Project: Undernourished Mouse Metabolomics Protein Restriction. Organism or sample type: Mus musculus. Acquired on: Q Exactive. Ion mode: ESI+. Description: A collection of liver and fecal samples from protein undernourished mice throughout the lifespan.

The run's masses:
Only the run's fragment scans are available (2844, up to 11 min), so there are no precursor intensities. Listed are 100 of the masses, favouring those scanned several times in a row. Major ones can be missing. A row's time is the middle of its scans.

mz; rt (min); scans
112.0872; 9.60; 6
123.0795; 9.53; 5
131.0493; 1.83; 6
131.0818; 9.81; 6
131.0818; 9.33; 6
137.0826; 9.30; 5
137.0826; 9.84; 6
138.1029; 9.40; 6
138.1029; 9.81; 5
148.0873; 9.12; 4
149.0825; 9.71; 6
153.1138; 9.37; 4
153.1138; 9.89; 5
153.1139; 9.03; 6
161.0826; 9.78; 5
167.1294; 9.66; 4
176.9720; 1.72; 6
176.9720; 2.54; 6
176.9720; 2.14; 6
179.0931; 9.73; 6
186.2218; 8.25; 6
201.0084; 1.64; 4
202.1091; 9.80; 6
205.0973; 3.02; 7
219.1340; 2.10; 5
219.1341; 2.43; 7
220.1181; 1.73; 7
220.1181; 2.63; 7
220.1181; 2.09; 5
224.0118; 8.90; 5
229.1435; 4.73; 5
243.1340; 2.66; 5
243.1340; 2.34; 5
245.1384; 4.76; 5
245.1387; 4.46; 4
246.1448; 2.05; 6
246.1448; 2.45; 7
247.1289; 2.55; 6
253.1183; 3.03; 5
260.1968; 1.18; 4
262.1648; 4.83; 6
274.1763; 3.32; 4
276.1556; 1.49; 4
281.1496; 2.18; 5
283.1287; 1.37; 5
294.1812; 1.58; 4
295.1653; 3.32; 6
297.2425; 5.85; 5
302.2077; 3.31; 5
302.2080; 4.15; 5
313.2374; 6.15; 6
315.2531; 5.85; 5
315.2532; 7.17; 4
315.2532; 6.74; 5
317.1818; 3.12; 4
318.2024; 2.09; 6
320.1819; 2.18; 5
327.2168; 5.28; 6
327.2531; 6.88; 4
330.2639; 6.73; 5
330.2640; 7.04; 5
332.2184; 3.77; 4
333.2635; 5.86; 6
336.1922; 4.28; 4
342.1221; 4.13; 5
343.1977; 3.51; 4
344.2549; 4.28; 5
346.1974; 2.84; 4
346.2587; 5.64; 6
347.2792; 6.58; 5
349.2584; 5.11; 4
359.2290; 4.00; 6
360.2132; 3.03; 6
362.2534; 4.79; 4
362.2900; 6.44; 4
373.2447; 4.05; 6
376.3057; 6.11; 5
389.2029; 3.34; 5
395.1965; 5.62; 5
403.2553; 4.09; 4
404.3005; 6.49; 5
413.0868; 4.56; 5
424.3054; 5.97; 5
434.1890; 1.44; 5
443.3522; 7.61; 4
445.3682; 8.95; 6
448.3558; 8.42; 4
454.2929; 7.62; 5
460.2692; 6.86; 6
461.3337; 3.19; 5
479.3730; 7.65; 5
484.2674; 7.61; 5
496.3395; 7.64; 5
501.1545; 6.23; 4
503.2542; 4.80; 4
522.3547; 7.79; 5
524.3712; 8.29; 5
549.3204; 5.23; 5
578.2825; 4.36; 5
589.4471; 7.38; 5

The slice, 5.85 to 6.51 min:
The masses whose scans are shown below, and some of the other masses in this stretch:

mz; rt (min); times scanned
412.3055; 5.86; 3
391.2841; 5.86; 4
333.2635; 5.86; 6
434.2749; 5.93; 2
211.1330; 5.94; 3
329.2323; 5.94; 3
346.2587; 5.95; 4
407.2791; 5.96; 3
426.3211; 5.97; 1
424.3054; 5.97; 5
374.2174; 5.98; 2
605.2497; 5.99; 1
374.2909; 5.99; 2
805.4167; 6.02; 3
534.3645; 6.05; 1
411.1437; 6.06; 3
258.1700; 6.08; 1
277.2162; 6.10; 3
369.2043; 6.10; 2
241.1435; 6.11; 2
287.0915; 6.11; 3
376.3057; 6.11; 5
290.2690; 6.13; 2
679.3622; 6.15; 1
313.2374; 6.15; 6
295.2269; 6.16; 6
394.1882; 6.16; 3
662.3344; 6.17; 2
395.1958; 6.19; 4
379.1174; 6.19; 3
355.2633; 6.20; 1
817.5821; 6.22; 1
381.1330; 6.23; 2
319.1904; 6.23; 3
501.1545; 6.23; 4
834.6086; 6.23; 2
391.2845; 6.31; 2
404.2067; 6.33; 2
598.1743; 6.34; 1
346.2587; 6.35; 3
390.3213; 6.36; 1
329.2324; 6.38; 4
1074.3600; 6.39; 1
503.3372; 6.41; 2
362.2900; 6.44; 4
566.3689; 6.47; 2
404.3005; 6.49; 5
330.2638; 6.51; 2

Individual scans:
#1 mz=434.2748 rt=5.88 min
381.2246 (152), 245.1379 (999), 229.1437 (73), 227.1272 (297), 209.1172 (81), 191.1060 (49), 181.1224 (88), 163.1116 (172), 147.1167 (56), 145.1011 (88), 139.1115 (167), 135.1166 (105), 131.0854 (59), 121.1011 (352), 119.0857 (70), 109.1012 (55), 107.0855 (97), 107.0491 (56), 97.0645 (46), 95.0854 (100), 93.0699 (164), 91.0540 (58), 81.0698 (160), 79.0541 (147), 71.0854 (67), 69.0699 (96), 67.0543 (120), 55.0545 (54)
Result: C21H40NO8+; most likely C21H36O8 as [M+NH4]+. No structure assigned. (p = 0.95).
Peaks: 245.1379 C12H21O5+ (loss of C9H19NO3); 229.1437 C12H21O4+; 227.1272 C12H19O4+; 209.1172 C12H17O3+; 191.1060 C12H15O2+; 181.1224 C11H17O2+; 163.1116 C11H15O+; 147.1167 C11H15+; 145.1011 C11H13+; 139.1115 C9H15O+; 135.1166 C10H15+; 131.0854 C10H11+; 121.1011 C9H13+; 119.0857 C9H11+; 109.1012 C8H13+; 107.0855 C8H11+; 107.0491 C7H7O+; 97.0645 C6H9O+; 95.0854 C7H11+; 93.0699 C7H9+; 91.0540 C7H7+; 81.0698 C6H9+; 79.0541 C6H7+; 71.0854 C5H11+; 69.0699 C5H9+; 67.0543 C5H7+; 55.0545 C4H7+

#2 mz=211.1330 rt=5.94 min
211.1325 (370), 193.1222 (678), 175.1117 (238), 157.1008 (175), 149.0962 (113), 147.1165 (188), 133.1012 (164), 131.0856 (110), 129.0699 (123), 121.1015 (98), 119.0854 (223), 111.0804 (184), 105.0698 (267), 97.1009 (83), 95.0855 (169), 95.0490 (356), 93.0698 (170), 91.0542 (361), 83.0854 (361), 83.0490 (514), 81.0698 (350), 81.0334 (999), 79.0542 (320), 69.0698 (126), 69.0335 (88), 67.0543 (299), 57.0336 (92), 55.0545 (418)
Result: Ion formula C12H19O3+; adduct and structure open. (p = 1.00).
Peaks: 211.1325 C12H19O3+ (precursor); 193.1222 C12H17O2+ (loss of H2O); 175.1117 C12H15O+ (loss of 2 H2O); 157.1008 C12H13+ (loss of 3 H2O); 149.0962 C10H13O+ (loss of C2H6O2); 147.1165 C11H15+ (loss of CH2O2 + H2O); 133.1012 C10H13+ (loss of C2H6O3); 131.0856 C10H11+; 129.0699 C10H9+; 121.1015 C9H13+ (loss of C3H6O3); 119.0854 C9H11+ (loss of C3H8O3); 111.0804 C7H11O+ (loss of C5H8O2); 105.0698 C8H9+ (loss of C4H10O3); 97.1009 C7H13+ (loss of C5H6O3); 95.0855 C7H11+ (loss of C5H8O3); 95.0490 C6H7O+ (loss of C6H12O2); 93.0698 C7H9+ (loss of C5H10O3); 91.0542 C7H7+ (loss of C5H12O3); 83.0854 C6H11+ (loss of C6H8O3); 83.0490 C5H7O+ (loss of C7H12O2); 81.0698 C6H9+ (loss of C6H10O3); 81.0334 C5H5O+ (loss of C7H14O2); 79.0542 C6H7+ (loss of C6H12O3); 69.0698 C5H9+ (loss of C7H10O3); 69.0335 C4H5O+ (loss of C8H14O2); 67.0543 C5H7+ (loss of C7H12O3); 57.0336 C3H5O+ (loss of C9H14O2); 55.0545 C4H7+ (loss of C8H12O3)

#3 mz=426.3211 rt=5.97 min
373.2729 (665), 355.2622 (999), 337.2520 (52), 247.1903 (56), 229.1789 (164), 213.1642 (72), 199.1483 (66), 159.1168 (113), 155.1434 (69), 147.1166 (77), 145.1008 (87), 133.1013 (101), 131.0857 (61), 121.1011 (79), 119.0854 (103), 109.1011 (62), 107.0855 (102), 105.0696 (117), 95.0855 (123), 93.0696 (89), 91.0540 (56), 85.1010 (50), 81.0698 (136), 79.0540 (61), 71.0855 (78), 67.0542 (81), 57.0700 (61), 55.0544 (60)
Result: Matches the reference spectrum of cholic acid. Formula C24H40O5, ion [M+NH4]+, structure CC(CCC(=O)O)C1CCC2C3C(O)CC4CC(O)CCC4(C)C3CC(O)C12C.
Peaks: 373.2729 C24H37O3+ (loss of 2 H2O + NH3); 355.2622 C24H35O2+; 337.2520 C24H33O+; 213.1642 C16H21+; 199.1483 C15H19+; 159.1168 C12H15+; 147.1166 C11H15+; 145.1008 C11H13+; 133.1013 C10H13+; 131.0857 C10H11+; 121.1011 C9H13+; 119.0854 C9H11+; 109.1011 C8H13+; 107.0855 C8H11+; 105.0696 C8H9+; 95.0855 C7H11+; 93.0696 C7H9+; 91.0540 C7H7+; 81.0698 C6H9+; 79.0540 C6H7+; 67.0542 C5H7+; 55.0544 C4H7+

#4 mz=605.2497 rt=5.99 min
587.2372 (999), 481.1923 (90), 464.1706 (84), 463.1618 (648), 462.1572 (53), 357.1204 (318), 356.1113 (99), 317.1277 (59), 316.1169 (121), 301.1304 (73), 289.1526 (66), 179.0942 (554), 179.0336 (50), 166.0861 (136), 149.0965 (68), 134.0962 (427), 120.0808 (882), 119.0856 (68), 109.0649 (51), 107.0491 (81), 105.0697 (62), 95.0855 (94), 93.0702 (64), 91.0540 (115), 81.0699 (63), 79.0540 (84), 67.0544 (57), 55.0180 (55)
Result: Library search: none. Candidate ion formulas, none certain: C33H37N2O9+ 0.65. The first would be C33H36N2O9 as [M+H]+. Assuming C33H37N2O9+: fragment formulas: 587.2372 C33H35N2O8+, 464.1706 C26H26NO7+, 317.1277 C20H17N2O2+, 316.1169 C17H18NO5+, 179.0336 C9H7O4+, 166.0861 C9H12NO2+, 149.0965 C10H13O+, 134.0962 C9H12N+, 120.0808 C8H10N+, 119.0856 C9H11+, 109.0649 C7H9O+, 107.0491 C7H7O+, 105.0697 C8H9+, 95.0855 C7H11+, 93.0702 C7H9+, 91.0540 C7H7+, 81.0699 C6H9+, 79.0540 C6H7+, 67.0544 C5H7+, 55.0180 C3H3O+. Precursor loses H2O to 587.2372.

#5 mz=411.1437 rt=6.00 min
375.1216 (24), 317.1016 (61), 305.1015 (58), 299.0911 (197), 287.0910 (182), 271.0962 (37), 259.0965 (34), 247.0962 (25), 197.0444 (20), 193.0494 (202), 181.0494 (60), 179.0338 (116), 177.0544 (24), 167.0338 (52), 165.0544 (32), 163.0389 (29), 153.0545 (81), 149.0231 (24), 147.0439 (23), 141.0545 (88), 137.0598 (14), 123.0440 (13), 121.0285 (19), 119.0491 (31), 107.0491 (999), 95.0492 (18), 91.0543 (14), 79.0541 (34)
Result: C23H23O7+; most likely C23H22O7 as [M+H]+. No structure assigned. (p = 0.99).
Peaks: 317.1016 C17H17O6+ (loss of C6H6O); 305.1015 C16H17O6+ (loss of C7H6O); 299.0911 C17H15O5+ (loss of C6H8O2); 287.0910 C16H15O5+ (loss of C7H8O2); 193.0494 C10H9O4+; 181.0494 C9H9O4+; 179.0338 C9H7O4+; 167.0338 C8H7O4+; 153.0545 C8H9O3+; 141.0545 C7H9O3+; 107.0491 C7H7O+

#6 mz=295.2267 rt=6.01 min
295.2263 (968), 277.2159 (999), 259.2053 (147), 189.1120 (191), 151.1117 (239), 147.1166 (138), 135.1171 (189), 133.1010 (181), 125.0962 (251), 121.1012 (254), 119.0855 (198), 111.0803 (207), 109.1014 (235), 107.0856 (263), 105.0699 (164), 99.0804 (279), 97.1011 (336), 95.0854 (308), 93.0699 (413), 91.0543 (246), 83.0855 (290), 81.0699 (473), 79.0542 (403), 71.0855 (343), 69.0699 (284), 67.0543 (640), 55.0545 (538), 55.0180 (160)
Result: Ion formula C18H31O3+; adduct and structure open. (p = 1.00).
Peaks: 295.2263 C18H31O3+ (precursor); 277.2159 C18H29O2+ (loss of H2O); 259.2053 C18H27O+ (loss of 2 H2O); 151.1117 C10H15O+ (loss of C8H16O2); 147.1166 C11H15+ (loss of C7H16O3); 135.1171 C10H15+ (loss of C8H16O3); 133.1010 C10H13+ (loss of C8H18O3); 125.0962 C8H13O+ (loss of C10H18O2); 121.1012 C9H13+ (loss of C9H18O3); 119.0855 C9H11+ (loss of C9H20O3); 111.0803 C7H11O+ (loss of C11H20O2); 109.1014 C8H13+ (loss of C10H18O3); 107.0856 C8H11+ (loss of C10H20O3); 105.0699 C8H9+ (loss of C10H22O3); 99.0804 C6H11O+ (loss of C12H20O2); 97.1011 C7H13+ (loss of C11H18O3); 95.0854 C7H11+; 93.0699 C7H9+; 91.0543 C7H7+; 83.0855 C6H11+; 81.0699 C6H9+; 79.0542 C6H7+; 71.0855 C5H11+; 69.0699 C5H9+; 67.0543 C5H7+; 55.0545 C4H7+; 55.0180 C3H3O+

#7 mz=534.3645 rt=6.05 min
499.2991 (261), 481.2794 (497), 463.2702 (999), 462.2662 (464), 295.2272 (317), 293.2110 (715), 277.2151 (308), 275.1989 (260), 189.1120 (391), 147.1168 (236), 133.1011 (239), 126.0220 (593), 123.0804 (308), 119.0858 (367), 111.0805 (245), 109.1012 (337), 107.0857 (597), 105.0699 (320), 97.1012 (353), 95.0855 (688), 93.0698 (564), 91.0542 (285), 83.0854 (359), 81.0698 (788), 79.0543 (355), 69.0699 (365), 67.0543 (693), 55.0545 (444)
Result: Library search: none. No confident formula. Low-mass fragments fit 147.1168 C11H15+, 133.1011 C10H13+, 123.0804 C8H11O+, 119.0858 C9H11+, 111.0805 C7H11O+, 109.1012 C8H13+, 107.0857 C8H11+, 105.0699 C8H9+, 97.1012 C7H13+, 95.0855 C7H11+, 93.0698 C7H9+, 91.0542 C7H7+, 83.0854 C6H11+, 81.0698 C6H9+, 79.0543 C6H7+, 69.0699 C5H9+, 67.0543 C5H7+, 55.0545 C4H7+.

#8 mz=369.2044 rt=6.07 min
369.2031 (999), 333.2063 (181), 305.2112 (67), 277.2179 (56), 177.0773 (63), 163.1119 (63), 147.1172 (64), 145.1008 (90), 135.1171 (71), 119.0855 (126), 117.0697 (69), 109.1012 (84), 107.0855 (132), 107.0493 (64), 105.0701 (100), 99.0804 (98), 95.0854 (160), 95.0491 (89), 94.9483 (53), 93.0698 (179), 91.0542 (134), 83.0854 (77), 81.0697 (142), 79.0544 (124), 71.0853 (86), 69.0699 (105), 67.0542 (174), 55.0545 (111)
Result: [M+Na]+ of C21H30O4; a weak lead is Algestone, CC(=O)C1(O)C(O)CC2C3CCC4=CC(=O)CCC4(C)C3CCC21C or something close to it. This scan alone may not settle the call. (p = 0.55).
Peaks: 369.2031 C21H30NaO4+ (precursor); 333.2063 C20H29O4+ (loss of CHNa); 305.2112 C19H29O3+ (loss of C2HNaO); 163.1119 C11H15O+; 147.1172 C11H15+; 145.1008 C11H13+; 135.1171 C10H15+; 119.0855 C9H11+; 117.0697 C9H9+; 109.1012 C8H13+; 107.0855 C8H11+; 107.0493 C7H7O+; 105.0701 C8H9+; 99.0804 C6H11O+; 95.0854 C7H11+; 95.0491 C6H7O+; 93.0698 C7H9+; 91.0542 C7H7+; 83.0854 C6H11+; 81.0697 C6H9+; 79.0544 C6H7+; 71.0853 C5H11+; 69.0699 C5H9+; 67.0542 C5H7+; 55.0545 C4H7+
Structure candidates for C21H30O4 [M+Na]+, most likely first: Algestone, CC(=O)C1(O)C(O)CC2C3CCC4=CC(=O)CCC4(C)C3CCC21C, p=0.36; Clerodermic acid methyl ester, COC(=O)C1=CCCC2C1(C)CCC(C)C2(C)CCC1=CC(=O)OC1, p=0.03; other, p=0.61

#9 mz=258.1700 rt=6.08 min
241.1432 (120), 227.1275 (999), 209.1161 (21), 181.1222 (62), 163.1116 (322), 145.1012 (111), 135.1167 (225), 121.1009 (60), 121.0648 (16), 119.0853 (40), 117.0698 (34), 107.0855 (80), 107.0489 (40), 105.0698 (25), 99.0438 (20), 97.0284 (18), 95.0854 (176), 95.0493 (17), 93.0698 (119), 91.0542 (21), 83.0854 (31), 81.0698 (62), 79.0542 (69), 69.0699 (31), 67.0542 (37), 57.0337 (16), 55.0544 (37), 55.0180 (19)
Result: Ion formula C13H24NO4+; adduct and structure open. (p = 1.00).
Peaks: 241.1432 C13H21O4+ (loss of NH3); 227.1275 C12H19O4+ (loss of CH5N); 181.1222 C11H17O2+ (loss of C2H7NO2); 163.1116 C11H15O+; 145.1012 C11H13+; 135.1167 C10H15+ (loss of C3H9NO4); 121.1009 C9H13+ (loss of C4H11NO4); 107.0855 C8H11+ (loss of C5H13NO4); 107.0489 C7H7O+; 95.0854 C7H11+ (loss of C6H13NO4); 93.0698 C7H9+ (loss of C6H15NO4); 81.0698 C6H9+ (loss of C7H15NO4); 79.0542 C6H7+ (loss of C7H17NO4)

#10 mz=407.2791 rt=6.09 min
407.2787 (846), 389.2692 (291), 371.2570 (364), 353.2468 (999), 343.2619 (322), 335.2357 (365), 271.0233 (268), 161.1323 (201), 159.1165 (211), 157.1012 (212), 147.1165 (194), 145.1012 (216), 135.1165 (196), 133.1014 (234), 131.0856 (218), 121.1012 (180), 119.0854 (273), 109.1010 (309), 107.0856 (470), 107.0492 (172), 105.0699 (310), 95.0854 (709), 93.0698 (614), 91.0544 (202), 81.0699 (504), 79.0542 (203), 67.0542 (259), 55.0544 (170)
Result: C24H39O5+; most likely C24H38O5 as [M+H]+. No structure assigned. (p = 0.96). Likely class: Steroids and steroid derivatives.
Peaks: 407.2787 C24H39O5+ (precursor); 389.2692 C24H37O4+ (loss of H2O); 371.2570 C24H35O3+ (loss of 2 H2O); 353.2468 C24H33O2+ (loss of 3 H2O); 343.2619 C23H35O2+ (loss of CH2O2 + H2O); 335.2357 C24H31O+; 161.1323 C12H17+; 159.1165 C12H15+; 157.1012 C12H13+; 147.1165 C11H15+; 145.1012 C11H13+; 135.1165 C10H15+; 133.1014 C10H13+; 131.0856 C10H11+; 121.1012 C9H13+; 119.0854 C9H11+; 109.1010 C8H13+; 107.0856 C8H11+; 107.0492 C7H7O+; 105.0699 C8H9+; 95.0854 C7H11+; 93.0698 C7H9+; 91.0544 C7H7+; 81.0699 C6H9+; 79.0542 C6H7+; 67.0542 C5H7+; 55.0544 C4H7+
Structure candidates for C24H38O5 [M+H]+, most likely first: CC(CCC(=O)O)C1CCC2C3C(=O)C(O)C4CC(O)CCC4(C)C3CCC12C, p=0.14; 3alpha,12beta-Dihydroxy-11-oxo-5beta-cholan-24-oic Acid, CC(CCC(=O)O)C1CCC2C3CCC4CC(O)CCC4(C)C3C(=O)C(O)C12C, p=0.06; 7-Ketodeoxycholic acid, CC(CCC(=O)O)C1CCC2C3C(=O)CC4CC(O)CCC4(C)C3CC(O)C12C, p=0.04; CC(CCC(=O)O)C1CCC2C3CCC4CC(O)CCC4(C)C3CC(=O)OC12C, p=0.04; other, p=0.72

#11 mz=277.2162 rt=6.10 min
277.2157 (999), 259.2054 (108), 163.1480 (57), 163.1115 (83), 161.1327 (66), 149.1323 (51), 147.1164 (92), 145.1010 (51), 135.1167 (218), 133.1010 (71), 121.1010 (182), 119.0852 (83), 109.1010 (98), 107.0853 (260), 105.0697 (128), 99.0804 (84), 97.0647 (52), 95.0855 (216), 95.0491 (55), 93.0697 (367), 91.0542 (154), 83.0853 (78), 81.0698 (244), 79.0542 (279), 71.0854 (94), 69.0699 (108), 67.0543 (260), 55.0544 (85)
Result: Ion formula C18H29O2+; adduct and structure open. (p = 1.00).
Peaks: 277.2157 C18H29O2+ (precursor); 259.2054 C18H27O+ (loss of H2O); 163.1480 C12H19+ (loss of C6H10O2); 163.1115 C11H15O+ (loss of C7H14O); 161.1327 C12H17+ (loss of C6H12O2); 149.1323 C11H17+ (loss of C7H12O2); 147.1164 C11H15+ (loss of C7H14O2); 145.1010 C11H13+ (loss of C7H16O2); 135.1167 C10H15+ (loss of C8H14O2); 133.1010 C10H13+ (loss of C8H16O2); 121.1010 C9H13+ (loss of C9H16O2); 119.0852 C9H11+ (loss of C9H18O2); 109.1010 C8H13+ (loss of C10H16O2); 107.0853 C8H11+ (loss of C10H18O2); 105.0697 C8H9+ (loss of C10H20O2); 99.0804 C6H11O+ (loss of C12H18O); 97.0647 C6H9O+ (loss of C12H20O); 95.0855 C7H11+ (loss of C11H18O2); 95.0491 C6H7O+ (loss of C12H22O); 93.0697 C7H9+ (loss of C11H20O2); 91.0542 C7H7+ (loss of C11H22O2); 83.0853 C6H11+ (loss of C12H18O2); 81.0698 C6H9+ (loss of C12H20O2); 79.0542 C6H7+ (loss of C12H22O2); 71.0854 C5H11+; 69.0699 C5H9+; 67.0543 C5H7+; 55.0544 C4H7+

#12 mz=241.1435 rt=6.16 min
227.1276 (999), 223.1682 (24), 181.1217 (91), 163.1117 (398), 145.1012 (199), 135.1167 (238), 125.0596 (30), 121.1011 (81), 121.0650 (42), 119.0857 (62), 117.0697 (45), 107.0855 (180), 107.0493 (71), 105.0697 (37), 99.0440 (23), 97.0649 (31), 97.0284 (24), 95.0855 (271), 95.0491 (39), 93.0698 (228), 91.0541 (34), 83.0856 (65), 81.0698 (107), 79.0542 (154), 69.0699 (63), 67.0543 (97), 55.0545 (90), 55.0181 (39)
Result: C13H21O4+; most likely C13H20O4 as [M+H]+. No structure assigned. (p = 0.98).
Peaks: 227.1276 C12H19O4+ (loss of CH2); 181.1217 C11H17O2+ (loss of C2H4O2); 163.1117 C11H15O+ (loss of C2H6O3); 145.1012 C11H13+; 135.1167 C10H15+ (loss of C3H6O4); 121.1011 C9H13+ (loss of C4H8O4); 121.0650 C8H9O+ (loss of C5H12O3); 119.0857 C9H11+ (loss of C4H10O4); 117.0697 C9H9+; 107.0855 C8H11+ (loss of C5H10O4); 107.0493 C7H7O+ (loss of C6H14O3); 95.0855 C7H11+ (loss of C6H10O4); 93.0698 C7H9+ (loss of C6H12O4); 83.0856 C6H11+ (loss of C7H10O4); 81.0698 C6H9+ (loss of C7H12O4); 79.0542 C6H7+ (loss of C7H14O4); 69.0699 C5H9+ (loss of C8H12O4); 67.0543 C5H7+ (loss of C8H14O4); 55.0545 C4H7+ (loss of C9H14O4)

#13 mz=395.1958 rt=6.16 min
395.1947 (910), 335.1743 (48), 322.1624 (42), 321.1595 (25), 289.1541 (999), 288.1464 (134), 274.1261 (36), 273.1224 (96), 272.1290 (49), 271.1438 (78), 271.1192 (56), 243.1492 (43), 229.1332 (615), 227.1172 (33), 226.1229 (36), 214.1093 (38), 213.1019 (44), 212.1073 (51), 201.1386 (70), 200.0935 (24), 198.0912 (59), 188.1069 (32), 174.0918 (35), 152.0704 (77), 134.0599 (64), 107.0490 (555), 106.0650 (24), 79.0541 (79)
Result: C23H27N2O4+; most likely C23H26N2O4 as [M+H]+. No structure assigned. (p = 0.91).
Peaks: 395.1947 C23H27N2O4+ (precursor); 335.1743 C21H23N2O2+ (loss of C2H4O2); 289.1541 C16H21N2O3+ (loss of C7H6O); 288.1464 C16H20N2O3+•; 273.1224 C15H17N2O3+ (loss of C8H10O); 271.1438 C16H19N2O2+ (loss of C7H8O2); 243.1492 C15H19N2O+ (loss of C8H8O3); 229.1332 C14H17N2O+ (loss of C9H10O3); 213.1019 C13H13N2O+ (loss of C10H14O3); 212.1073 C14H14NO+ (loss of C9H13NO3); 201.1386 C13H17N2+ (loss of C10H10O4); 198.0912 C13H12NO+ (loss of C10H15NO3); 152.0704 C8H10NO2+; 134.0599 C8H8NO+; 107.0490 C7H7O+; 79.0541 C6H7+

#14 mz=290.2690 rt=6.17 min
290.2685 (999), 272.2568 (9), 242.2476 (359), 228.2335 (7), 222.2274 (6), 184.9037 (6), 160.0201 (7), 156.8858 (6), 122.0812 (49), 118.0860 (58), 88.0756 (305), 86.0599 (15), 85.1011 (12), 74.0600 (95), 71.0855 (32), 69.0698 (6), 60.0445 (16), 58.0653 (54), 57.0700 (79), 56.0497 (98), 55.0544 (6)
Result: Ion formula C16H36NO3+; adduct and structure open. (p = 0.99).
Peaks: 290.2685 C16H36NO3+ (precursor); 242.2476 C15H32NO+ (loss of CH4O2); 122.0812 C4H12NO3+ (loss of C12H24); 118.0860 C5H12NO2+ (loss of C11H24O); 88.0756 C4H10NO+; 86.0599 C4H8NO+; 74.0600 C3H8NO+; 71.0855 C5H11+; 60.0445 C2H6NO+; 58.0653 C3H8N+; 57.0700 C4H9+; 56.0497 C3H6N+

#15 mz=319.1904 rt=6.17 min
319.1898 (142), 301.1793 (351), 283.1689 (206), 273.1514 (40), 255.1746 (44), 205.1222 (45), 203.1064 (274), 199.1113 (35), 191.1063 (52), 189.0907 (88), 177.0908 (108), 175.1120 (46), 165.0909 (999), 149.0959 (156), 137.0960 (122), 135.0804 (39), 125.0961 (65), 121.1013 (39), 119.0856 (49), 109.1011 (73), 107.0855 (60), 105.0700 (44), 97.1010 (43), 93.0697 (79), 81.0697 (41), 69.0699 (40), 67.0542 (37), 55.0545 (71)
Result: Ion formula C19H27O4+; adduct and structure open. (p = 1.00).
Peaks: 319.1898 C19H27O4+ (precursor); 301.1793 C19H25O3+ (loss of H2O); 283.1689 C19H23O2+ (loss of 2 H2O); 255.1746 C18H23O+ (loss of CH2O2 + H2O); 205.1222 C13H17O2+ (loss of C6H10O2); 203.1064 C13H15O2+ (loss of C6H12O2); 191.1063 C12H15O2+ (loss of C7H12O2); 189.0907 C12H13O2+ (loss of C7H14O2); 177.0908 C11H13O2+ (loss of C8H14O2); 175.1120 C12H15O+ (loss of C7H12O3); 165.0909 C10H13O2+ (loss of C9H14O2); 149.0959 C10H13O+ (loss of C9H14O3); 137.0960 C9H13O+ (loss of C10H14O3); 125.0961 C8H13O+ (loss of C11H14O3); 119.0856 C9H11+; 109.1011 C8H13+; 107.0855 C8H11+; 105.0700 C8H9+; 97.1010 C7H13+; 93.0697 C7H9+; 81.0697 C6H9+; 69.0699 C5H9+; 55.0545 C4H7+

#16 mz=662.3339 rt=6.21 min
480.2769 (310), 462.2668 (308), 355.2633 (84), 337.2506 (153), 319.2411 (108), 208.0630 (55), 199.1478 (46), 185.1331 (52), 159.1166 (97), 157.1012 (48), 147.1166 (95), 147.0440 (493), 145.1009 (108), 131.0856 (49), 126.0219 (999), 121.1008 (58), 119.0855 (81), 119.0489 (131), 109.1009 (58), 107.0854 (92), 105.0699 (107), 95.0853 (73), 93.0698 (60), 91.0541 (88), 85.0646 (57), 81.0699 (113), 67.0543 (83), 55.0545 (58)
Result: C35H52NO9S+; most likely C35H51NO9S as [M+H]+. No structure assigned. (p = 0.86). Likely class: Steroids and steroid derivatives.
Peaks: 480.2769 C26H42NO5S+ (loss of C9H10O4); 462.2668 C26H40NO4S+; 355.2633 C24H35O2+; 319.2411 C24H31+; 208.0630 C7H14NO4S+; 199.1478 C15H19+; 185.1331 C14H17+; 159.1166 C12H15+; 157.1012 C12H13+; 147.1166 C11H15+; 147.0440 C9H7O2+; 145.1009 C11H13+; 131.0856 C10H11+; 126.0219 C2H8NO3S+; 121.1008 C9H13+; 119.0855 C9H11+; 119.0489 C8H7O+; 109.1009 C8H13+; 107.0854 C8H11+; 105.0699 C8H9+; 95.0853 C7H11+; 93.0698 C7H9+; 91.0541 C7H7+; 85.0646 C5H9O+; 81.0699 C6H9+; 67.0543 C5H7+; 55.0545 C4H7+

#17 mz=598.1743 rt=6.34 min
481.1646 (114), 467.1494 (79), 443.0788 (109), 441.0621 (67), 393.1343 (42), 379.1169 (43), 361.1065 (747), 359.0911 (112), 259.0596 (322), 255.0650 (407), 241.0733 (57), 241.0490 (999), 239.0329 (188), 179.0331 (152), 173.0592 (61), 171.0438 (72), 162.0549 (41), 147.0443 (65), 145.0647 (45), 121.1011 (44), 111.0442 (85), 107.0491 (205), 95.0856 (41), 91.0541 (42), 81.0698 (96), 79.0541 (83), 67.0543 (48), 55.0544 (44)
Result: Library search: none. Candidate ion formulas, none certain: C30H32NO10S+ 0.13. Low-mass fragments fit 111.0442 C6H7O2+, 107.0491 C7H7O+, 81.0698 C6H9+, 79.0541 C6H7+.

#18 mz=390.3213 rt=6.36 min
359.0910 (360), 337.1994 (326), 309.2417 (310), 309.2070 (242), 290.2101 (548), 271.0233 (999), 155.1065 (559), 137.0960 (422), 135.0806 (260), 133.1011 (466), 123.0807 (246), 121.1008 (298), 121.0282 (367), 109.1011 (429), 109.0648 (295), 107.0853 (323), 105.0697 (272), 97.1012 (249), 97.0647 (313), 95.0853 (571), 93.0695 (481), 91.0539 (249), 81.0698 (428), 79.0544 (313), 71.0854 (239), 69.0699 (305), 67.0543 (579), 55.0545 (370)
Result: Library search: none. No confident formula. Low-mass fragments fit 155.1065 C9H15O2+, 137.0960 C9H13O+, 135.0806 C9H11O+, 133.1011 C10H13+, 123.0807 C8H11O+, 121.1008 C9H13+, 109.1011 C8H13+, 109.0648 C7H9O+, 107.0853 C8H11+, 105.0697 C8H9+, 97.1012 C7H13+, 97.0647 C6H9O+, 95.0853 C7H11+, 93.0695 C7H9+, 91.0539 C7H7+, 81.0698 C6H9+, 79.0544 C6H7+, 71.0854 C5H11+, 69.0699 C5H9+, 67.0543 C5H7+, 55.0545 C4H7+.

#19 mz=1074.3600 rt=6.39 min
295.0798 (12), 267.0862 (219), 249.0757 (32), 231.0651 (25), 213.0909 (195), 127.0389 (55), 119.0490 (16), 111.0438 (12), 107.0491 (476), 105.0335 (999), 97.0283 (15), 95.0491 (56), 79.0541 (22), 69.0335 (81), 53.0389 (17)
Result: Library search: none. No confident formula. Low-mass fragments fit 127.0389 C6H7O3+, 107.0491 C7H7O+, 95.0491 C6H7O+, 69.0335 C4H5O+.

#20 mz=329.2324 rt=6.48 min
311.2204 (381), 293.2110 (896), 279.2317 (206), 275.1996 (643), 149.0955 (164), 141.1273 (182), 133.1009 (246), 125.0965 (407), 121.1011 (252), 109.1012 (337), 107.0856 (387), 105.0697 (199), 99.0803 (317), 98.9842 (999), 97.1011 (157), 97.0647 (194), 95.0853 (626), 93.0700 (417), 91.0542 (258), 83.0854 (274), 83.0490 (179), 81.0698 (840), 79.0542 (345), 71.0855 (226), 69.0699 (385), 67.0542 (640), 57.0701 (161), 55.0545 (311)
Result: Ion formula C18H33O5+; adduct and structure open. (p = 1.00).
Peaks: 311.2204 C18H31O4+ (loss of H2O); 293.2110 C18H29O3+ (loss of 2 H2O); 275.1996 C18H27O2+ (loss of 3 H2O); 149.0955 C10H13O+; 141.1273 C9H17O+ (loss of C9H16O4); 133.1009 C10H13+; 125.0965 C8H13O+; 121.1011 C9H13+; 109.1012 C8H13+; 107.0856 C8H11+; 105.0697 C8H9+; 99.0803 C6H11O+; 97.1011 C7H13+; 97.0647 C6H9O+; 95.0853 C7H11+; 93.0700 C7H9+; 91.0542 C7H7+; 83.0854 C6H11+; 83.0490 C5H7O+; 81.0698 C6H9+; 79.0542 C6H7+; 71.0855 C5H11+; 69.0699 C5H9+; 67.0542 C5H7+; 57.0701 C4H9+; 55.0545 C4H7+

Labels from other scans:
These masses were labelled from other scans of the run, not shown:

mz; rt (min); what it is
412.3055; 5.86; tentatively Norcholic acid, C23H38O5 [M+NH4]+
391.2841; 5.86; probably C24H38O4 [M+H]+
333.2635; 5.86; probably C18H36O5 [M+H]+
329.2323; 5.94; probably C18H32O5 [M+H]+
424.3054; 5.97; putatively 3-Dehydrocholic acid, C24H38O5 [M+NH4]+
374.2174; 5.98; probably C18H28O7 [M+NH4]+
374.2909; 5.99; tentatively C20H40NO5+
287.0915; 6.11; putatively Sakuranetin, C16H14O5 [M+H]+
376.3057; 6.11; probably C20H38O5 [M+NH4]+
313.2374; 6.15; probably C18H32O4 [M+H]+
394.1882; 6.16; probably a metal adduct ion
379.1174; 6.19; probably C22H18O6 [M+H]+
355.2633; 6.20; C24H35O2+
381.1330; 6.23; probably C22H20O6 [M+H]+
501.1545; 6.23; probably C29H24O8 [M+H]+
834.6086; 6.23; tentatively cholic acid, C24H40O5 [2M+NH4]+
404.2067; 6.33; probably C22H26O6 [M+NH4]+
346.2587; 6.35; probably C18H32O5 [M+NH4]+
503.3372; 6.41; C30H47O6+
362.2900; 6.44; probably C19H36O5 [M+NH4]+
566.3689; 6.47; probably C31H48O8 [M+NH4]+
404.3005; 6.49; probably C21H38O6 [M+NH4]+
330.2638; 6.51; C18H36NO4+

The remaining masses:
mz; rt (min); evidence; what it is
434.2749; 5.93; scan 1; probably C21H36O8 [M+NH4]+
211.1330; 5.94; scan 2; C12H19O3+
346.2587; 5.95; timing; probably [M+NH4]+ of the molecule that gives 329.2323 (C18H32O5)
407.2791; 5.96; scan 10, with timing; probably [M+H]+ of the molecule that gives 424.3054 (putatively 3-Dehydrocholic acid)
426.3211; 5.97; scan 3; putatively cholic acid, C24H40O5 [M+NH4]+
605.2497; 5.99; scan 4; not assigned
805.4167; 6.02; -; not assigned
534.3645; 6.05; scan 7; not assigned
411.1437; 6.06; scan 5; probably C23H22O7 [M+H]+
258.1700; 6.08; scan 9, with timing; probably [M+NH4]+ of the molecule that gives 241.1435 (C13H20O4)
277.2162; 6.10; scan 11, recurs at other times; C18H29O2+ (perhaps background, or a peak's tail)
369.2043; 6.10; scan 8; tentatively Algestone or an isomer, C21H30O4 [M+Na]+
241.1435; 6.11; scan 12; probably C13H20O4 [M+H]+
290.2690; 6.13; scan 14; C16H36NO3+
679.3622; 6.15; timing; probably [M+NH4]+ of the molecule that gives 662.3344 (C35H51NO9S)
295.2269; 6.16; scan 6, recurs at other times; C18H31O3+ (perhaps background, or a peak's tail)
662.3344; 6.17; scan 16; probably C35H51NO9S [M+H]+
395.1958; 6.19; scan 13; probably C23H26N2O4 [M+H]+
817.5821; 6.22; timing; probably [2M+H]+ of the molecule that gives 834.6086 (tentatively cholic acid)
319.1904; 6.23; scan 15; C19H27O4+
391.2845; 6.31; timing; probably [M+H-H2O]+ of the molecule that gives 834.6086 (tentatively cholic acid)
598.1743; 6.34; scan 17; not assigned
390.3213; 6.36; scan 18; not assigned
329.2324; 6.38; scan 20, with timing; probably [M+H]+ of the molecule that gives 346.2587 (C18H32O5)
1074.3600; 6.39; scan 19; not assigned

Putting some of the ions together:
- At 5.94 min, 2 masses probably come from one molecule, C18H32O5: 329.2323 [M+H]+ and 346.2587 [M+NH4]+.
- At 5.97 min, 2 masses probably come from one molecule, putatively 3-Dehydrocholic acid (C24H38O5): 424.3054 [M+NH4]+ and 407.2791 [M+H]+.
- At 6.11 min, 2 masses probably come from one molecule, C13H20O4: 241.1435 [M+H]+ and 258.1700 [M+NH4]+.
- At 6.17 min, 2 masses probably come from one molecule, C35H51NO9S: 662.3344 [M+H]+ and 679.3622 [M+NH4]+.
- At 6.23 min, 3 masses probably come from one molecule, tentatively cholic acid (C24H40O5): 834.6086 [2M+NH4]+, 391.2845 [M+H-H2O]+ and 817.5821 [2M+H]+.
- At 6.35 min, 2 masses probably come from one molecule, C18H32O5: 346.2587 [M+NH4]+ and 329.2324 [M+H]+.